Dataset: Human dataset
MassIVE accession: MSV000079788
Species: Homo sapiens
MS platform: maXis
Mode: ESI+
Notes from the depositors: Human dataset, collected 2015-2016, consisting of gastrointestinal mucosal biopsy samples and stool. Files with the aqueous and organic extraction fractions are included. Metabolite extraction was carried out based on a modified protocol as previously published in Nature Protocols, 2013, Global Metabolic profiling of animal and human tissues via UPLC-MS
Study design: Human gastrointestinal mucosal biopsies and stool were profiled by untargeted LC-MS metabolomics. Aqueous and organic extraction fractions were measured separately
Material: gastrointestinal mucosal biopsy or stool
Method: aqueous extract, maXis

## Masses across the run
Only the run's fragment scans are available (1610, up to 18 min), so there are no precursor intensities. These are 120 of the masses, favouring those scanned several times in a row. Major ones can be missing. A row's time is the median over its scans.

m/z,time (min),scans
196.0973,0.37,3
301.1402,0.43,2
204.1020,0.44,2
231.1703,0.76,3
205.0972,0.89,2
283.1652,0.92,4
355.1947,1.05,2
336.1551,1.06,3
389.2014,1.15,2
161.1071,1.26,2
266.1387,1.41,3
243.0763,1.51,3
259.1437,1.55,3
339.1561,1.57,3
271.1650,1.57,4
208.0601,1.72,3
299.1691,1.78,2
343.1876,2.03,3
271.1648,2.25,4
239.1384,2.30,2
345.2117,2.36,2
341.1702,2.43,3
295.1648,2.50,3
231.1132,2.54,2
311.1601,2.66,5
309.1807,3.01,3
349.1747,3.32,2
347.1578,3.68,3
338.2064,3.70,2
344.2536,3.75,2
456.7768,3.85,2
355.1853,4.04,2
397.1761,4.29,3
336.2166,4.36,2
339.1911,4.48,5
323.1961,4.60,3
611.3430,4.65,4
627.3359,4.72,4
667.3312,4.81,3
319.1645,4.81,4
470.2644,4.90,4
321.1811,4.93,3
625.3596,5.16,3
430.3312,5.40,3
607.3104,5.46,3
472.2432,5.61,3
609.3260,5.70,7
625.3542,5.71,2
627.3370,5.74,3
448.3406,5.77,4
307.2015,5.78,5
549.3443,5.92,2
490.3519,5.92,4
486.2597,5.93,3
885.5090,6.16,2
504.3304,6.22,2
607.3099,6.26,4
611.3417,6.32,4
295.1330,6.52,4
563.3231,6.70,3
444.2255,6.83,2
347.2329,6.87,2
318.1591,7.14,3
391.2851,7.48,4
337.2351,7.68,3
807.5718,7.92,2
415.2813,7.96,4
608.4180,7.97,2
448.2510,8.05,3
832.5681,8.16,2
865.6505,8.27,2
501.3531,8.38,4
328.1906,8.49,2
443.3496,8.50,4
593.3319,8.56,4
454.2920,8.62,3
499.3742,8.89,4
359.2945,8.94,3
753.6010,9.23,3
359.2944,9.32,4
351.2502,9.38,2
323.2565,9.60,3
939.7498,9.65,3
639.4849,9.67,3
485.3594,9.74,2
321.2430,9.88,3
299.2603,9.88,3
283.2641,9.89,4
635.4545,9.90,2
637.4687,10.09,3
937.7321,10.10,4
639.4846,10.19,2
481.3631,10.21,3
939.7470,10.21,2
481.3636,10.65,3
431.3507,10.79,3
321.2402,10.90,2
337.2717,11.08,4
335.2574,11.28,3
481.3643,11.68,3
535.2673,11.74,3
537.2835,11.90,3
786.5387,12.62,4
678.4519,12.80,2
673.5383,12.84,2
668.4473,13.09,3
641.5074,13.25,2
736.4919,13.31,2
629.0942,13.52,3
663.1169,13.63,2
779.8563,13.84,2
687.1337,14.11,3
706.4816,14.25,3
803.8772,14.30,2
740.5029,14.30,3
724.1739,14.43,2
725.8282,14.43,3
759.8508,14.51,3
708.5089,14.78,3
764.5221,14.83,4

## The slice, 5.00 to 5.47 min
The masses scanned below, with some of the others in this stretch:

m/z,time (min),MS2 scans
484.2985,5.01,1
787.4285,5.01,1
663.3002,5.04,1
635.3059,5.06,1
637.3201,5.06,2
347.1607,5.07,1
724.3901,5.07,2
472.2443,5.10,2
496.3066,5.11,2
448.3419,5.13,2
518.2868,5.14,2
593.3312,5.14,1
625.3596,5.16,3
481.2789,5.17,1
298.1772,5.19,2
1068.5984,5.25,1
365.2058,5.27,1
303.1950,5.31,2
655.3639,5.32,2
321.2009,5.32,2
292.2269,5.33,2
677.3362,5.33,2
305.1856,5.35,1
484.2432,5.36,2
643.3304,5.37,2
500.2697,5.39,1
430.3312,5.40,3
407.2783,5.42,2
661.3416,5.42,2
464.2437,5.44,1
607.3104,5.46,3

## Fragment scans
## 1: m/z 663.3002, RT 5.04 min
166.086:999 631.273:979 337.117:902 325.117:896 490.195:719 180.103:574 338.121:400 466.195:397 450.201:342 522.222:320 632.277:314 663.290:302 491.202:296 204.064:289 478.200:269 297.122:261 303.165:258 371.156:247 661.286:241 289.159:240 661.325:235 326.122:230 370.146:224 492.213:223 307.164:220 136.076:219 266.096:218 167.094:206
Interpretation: C35H43N4O9+; most likely C35H42N4O9 as [M+H]+. No structure assigned. Class: Tetrapyrroles and derivatives.
Fragment ions: 631.273 C34H39N4O8+ loss of CH4O | 522.222 C28H32N3O7+ | 492.213 C27H30N3O6+ | 491.202 C24H31N2O9+ | 478.200 C28H30O7+• | 466.195 C25H28N3O6+ | 450.201 C25H28N3O5+ | 371.156 C15H23N4O7+ | 370.146 C24H20NO3+ | 337.117 C19H17N2O4+ | 325.117 C18H17N2O4+ | 307.164 C16H23N2O4+ | 303.165 C12H23N4O5+ | 297.122 C17H17N2O3+ | 289.159 C21H21O+ | 180.103 C10H14NO2+ | 167.094 C7H11N4O+ | 166.086 C9H12NO2+ | 136.076 C8H10NO+
Ranked candidates for C35H42N4O9 [M+H]+: COC(=O)C1C(=O)c2c([nH]c(Cc3[nH]c(C=O)c(C)c3CCO)c2C)C1c1[nH]c(CC2NC(=O)C(CCO)=C2C)c(C)c1CCC(=O)O (in silico), p=22% | other, p=78%

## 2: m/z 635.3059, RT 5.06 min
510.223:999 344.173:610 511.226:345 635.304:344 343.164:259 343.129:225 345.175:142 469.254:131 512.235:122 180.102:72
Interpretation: C34H43N4O8+; most likely C34H42N4O8 as [M+H]+. No structure assigned. Class: Tetrapyrroles and derivatives.
Fragment ions: 635.304 precursor | 510.223 C27H32N3O7+ | 469.254 C23H37N2O8+ | 344.173 C19H24N2O4+• | 343.164 C19H23N2O4+ | 343.129 C18H19N2O5+ | 180.102 C10H14NO2+

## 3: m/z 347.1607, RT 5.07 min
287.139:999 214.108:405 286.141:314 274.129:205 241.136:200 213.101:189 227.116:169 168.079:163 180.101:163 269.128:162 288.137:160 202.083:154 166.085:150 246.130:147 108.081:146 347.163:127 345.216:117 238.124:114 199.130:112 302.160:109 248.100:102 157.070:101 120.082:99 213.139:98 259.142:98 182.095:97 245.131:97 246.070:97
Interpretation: Neutral losses: C2H4O2 to 287.139. Low-mass fragments fit 108.081 C7H10N+.

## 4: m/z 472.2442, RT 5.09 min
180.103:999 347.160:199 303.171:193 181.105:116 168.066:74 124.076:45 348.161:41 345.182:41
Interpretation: Tentative formulas, best first: C25H34N3O6+, score 0.26.

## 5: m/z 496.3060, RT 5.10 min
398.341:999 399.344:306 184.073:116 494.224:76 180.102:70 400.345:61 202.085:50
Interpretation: Ion formula probably C27H46NO5S+. Class: Steroids and steroid derivatives.
Fragment ions: 398.341 C27H44NO+ loss of H2O4S | 180.102 C10H14NO2+

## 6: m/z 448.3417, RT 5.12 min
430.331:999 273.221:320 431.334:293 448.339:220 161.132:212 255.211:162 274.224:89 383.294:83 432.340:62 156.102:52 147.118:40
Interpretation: The ion is C27H46NO4+. Class: Steroids and steroid derivatives.
Fragment ions: 448.339 precursor | 430.331 C27H44NO3+ loss of H2O | 383.294 C26H39O2+ | 273.221 C19H29O+ | 255.211 C19H27+ | 161.132 C12H17+ | 156.102 C8H14NO2+ | 147.118 C11H15+

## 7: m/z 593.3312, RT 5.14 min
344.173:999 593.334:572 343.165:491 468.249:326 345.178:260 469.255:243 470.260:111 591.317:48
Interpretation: C33H45N4O6+; most likely C33H44N4O6 as [M+H]+. No structure assigned. Class: Tetrapyrroles and derivatives.
Fragment ions: 593.334 precursor | 469.255 C26H35N3O5+• | 468.249 C26H34N3O5+ | 344.173 C19H24N2O4+• | 343.165 C19H23N2O4+
Ranked candidates for C33H44N4O6 [M+H]+: CCC1=C(C)C(=O)NC1CC1=NC(=Cc2[nH]c(CC3NC(=O)C(CC)C3C)c(C)c2CCC(=O)O)C(CCC(=O)O)=C1C (in silico), p=12% | CCC=C(C)C(Cc1[nH]c(C=C2N=C(CC3NC(=O)C(C)=C3CC)C(C)=C2CCC(=O)O)c(CCC(=O)O)c1C)NC=O, p=4% | other, p=84%

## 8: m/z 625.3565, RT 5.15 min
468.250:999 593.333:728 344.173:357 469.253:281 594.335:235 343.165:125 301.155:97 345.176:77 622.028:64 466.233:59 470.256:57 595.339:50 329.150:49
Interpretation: C34H49N4O7+; most likely C34H48N4O7 as [M+H]+. No structure assigned. Class: Tetrapyrroles and derivatives.
Fragment ions: 593.333 C33H45N4O6+ loss of CH4O | 468.250 C26H34N3O5+ | 466.233 C26H32N3O5+ | 343.165 C19H23N2O4+ | 329.150 C18H21N2O4+ | 301.155 C17H21N2O3+

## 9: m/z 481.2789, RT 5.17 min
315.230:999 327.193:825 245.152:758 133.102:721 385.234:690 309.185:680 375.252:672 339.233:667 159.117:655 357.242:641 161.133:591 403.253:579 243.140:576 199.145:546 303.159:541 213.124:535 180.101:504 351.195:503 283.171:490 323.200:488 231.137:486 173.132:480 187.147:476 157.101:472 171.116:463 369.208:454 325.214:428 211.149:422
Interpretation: Ion formula probably C26H41O8+.
Fragment ions: 375.252 C23H35O4+ | 357.242 C23H33O3+ | 351.195 C23H27O3+ | 339.233 C23H31O2+ | 315.230 C21H31O2+ | 303.159 C18H23O4+ | 245.152 C16H21O2+ | 231.137 C15H19O2+ | 211.149 C16H19+ | 187.147 C14H19+ | 173.132 C13H17+ | 171.116 C13H15+ | 161.133 C12H17+ | 159.117 C12H15+ | 157.101 C12H13+ | 133.102 C10H13+

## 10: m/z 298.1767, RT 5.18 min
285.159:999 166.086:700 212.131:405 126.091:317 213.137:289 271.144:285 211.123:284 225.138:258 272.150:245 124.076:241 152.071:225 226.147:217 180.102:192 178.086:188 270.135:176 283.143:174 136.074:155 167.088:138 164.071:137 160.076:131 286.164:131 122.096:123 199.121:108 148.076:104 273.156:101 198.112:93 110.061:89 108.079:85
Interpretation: Low-mass fragments fit 152.071 C8H10NO2+, 124.076 C7H10NO+, 122.096 C8H12N+.

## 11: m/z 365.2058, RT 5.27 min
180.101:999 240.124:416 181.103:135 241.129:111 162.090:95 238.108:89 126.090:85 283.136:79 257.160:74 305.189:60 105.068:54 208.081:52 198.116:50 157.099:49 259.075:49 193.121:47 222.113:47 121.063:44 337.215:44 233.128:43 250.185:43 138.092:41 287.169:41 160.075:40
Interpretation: Ion formula probably C19H29N2O5+. This scan alone may not settle the call.
Fragment ions: 240.124 C12H18NO4+ | 238.108 C12H16NO4+ | 233.128 C13H17N2O2+ | 222.113 C12H16NO3+ | 180.101 C10H14NO2+ | 138.092 C8H12NO+ | 126.090 C7H12NO+

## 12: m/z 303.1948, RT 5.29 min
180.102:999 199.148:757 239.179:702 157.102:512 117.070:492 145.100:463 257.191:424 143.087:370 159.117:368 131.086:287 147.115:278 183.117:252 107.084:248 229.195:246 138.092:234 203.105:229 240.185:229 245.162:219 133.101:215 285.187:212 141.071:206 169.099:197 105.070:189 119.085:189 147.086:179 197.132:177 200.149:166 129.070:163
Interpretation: The ion is C19H27O3+.

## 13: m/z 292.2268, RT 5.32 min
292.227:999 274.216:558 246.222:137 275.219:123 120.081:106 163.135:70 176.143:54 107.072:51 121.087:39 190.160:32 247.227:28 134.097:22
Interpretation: C18H30NO2+; most likely C18H29NO2 as [M+H]+. No structure assigned.
Fragment ions: 292.227 precursor | 274.216 C18H28NO+ loss of H2O | 246.222 C17H28N+ loss of CH2O2 | 190.160 C13H20N+ | 176.143 C12H18N+ | 163.135 C11H17N+• | 134.097 C9H12N+ | 120.081 C8H10N+

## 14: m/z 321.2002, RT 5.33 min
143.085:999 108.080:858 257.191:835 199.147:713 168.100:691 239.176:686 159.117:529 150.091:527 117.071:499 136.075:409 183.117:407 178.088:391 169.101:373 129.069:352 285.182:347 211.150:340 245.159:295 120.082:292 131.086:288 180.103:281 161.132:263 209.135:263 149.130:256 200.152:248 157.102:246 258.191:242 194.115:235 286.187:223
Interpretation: Low-mass fragments fit 161.132 C12H17+, 159.117 C12H15+, 143.085 C11H11+, 131.086 C10H11+, 117.071 C9H9+, 108.080 C7H10N+.

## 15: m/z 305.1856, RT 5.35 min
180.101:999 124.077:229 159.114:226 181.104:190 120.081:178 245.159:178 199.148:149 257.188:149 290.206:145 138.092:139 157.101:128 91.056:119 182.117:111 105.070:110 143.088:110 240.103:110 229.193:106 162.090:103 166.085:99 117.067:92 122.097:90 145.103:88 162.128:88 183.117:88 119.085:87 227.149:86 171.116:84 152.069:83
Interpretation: Ion formula probably C17H25N2O3+.
Fragment ions: 199.148 C15H19+ | 183.117 C14H15+ | 182.117 C10H16NO2+ | 180.101 C10H14NO2+ | 171.116 C13H15+ | 166.085 C9H12NO2+ | 162.128 C11H16N+ | 162.090 C10H12NO+ | 157.101 C12H13+ | 138.092 C8H12NO+ | 120.081 C8H10N+ | 119.085 C9H11+ | 105.070 C8H9+

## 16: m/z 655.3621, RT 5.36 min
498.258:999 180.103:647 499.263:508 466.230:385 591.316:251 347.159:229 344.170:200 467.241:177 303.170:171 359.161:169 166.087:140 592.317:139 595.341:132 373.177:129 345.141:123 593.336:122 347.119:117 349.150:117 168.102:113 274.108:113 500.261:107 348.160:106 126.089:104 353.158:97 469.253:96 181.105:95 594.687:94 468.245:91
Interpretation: Neutral losses: C2H4O2 to 595.341. Low-mass fragments fit 166.087 C9H12NO2+. Tentative formulas, best first: C33H57N2O7P2+, score 0.15.

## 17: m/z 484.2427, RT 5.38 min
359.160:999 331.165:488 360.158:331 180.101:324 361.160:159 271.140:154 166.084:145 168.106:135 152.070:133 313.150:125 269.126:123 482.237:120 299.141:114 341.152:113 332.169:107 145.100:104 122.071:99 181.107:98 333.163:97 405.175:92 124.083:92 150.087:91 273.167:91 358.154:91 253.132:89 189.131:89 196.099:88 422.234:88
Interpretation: Ion formula probably C26H34N3O6+. This scan alone may not settle the call.
Fragment ions: 360.158 C23H22NO3+ | 359.160 C19H23N2O5+ | 331.165 C18H23N2O4+ | 271.140 C13H21NO5+• | 269.126 C13H19NO5+• | 253.132 C16H17N2O+ | 180.101 C10H14NO2+ | 152.070 C8H10NO2+ | 150.087 C4H12N3O3+ | 145.100 C11H13+ | 122.071 C6H8N3+

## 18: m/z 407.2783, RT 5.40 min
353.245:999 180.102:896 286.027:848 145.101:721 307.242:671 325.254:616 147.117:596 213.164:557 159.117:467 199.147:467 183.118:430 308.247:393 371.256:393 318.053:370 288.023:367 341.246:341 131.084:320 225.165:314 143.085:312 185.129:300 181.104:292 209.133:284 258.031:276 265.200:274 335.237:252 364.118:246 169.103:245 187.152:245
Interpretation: Neutral losses: 2 H2O to 371.256. Low-mass fragments fit 159.117 C12H15+, 147.117 C11H15+, 145.101 C11H13+, 143.085 C11H11+.

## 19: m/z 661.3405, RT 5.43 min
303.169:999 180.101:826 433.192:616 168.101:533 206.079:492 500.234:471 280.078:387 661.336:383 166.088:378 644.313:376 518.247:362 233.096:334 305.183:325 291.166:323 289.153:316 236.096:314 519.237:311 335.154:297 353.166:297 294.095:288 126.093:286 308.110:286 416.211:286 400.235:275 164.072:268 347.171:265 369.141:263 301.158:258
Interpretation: Neutral losses: NH3 to 644.313.

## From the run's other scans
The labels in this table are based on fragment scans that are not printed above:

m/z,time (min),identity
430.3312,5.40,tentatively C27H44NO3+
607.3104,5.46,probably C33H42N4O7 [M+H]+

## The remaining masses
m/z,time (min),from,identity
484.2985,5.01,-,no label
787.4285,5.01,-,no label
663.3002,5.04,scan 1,probably C35H42N4O9 [M+H]+
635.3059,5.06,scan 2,probably C34H42N4O8 [M+H]+
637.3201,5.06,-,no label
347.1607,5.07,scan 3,no label
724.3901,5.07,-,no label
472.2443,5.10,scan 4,no label
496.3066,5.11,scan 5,tentatively C27H46NO5S+
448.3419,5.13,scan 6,C27H46NO4+
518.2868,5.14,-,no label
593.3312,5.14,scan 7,probably C33H44N4O6 [M+H]+
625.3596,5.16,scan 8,probably C34H48N4O7 [M+H]+
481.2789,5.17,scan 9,tentatively C26H41O8+
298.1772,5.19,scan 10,no label
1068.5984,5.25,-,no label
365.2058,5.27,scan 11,tentatively C19H29N2O5+
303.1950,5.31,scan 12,probably C19H27O3+
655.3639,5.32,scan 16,no label
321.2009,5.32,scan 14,no label
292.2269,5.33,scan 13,probably C18H29NO2 [M+H]+
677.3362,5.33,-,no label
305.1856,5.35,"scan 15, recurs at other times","tentatively C17H25N2O3+ (perhaps background, or a peak's tail)"
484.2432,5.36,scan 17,tentatively C26H34N3O6+
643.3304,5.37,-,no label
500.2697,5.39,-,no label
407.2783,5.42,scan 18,no label
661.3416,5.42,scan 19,no label
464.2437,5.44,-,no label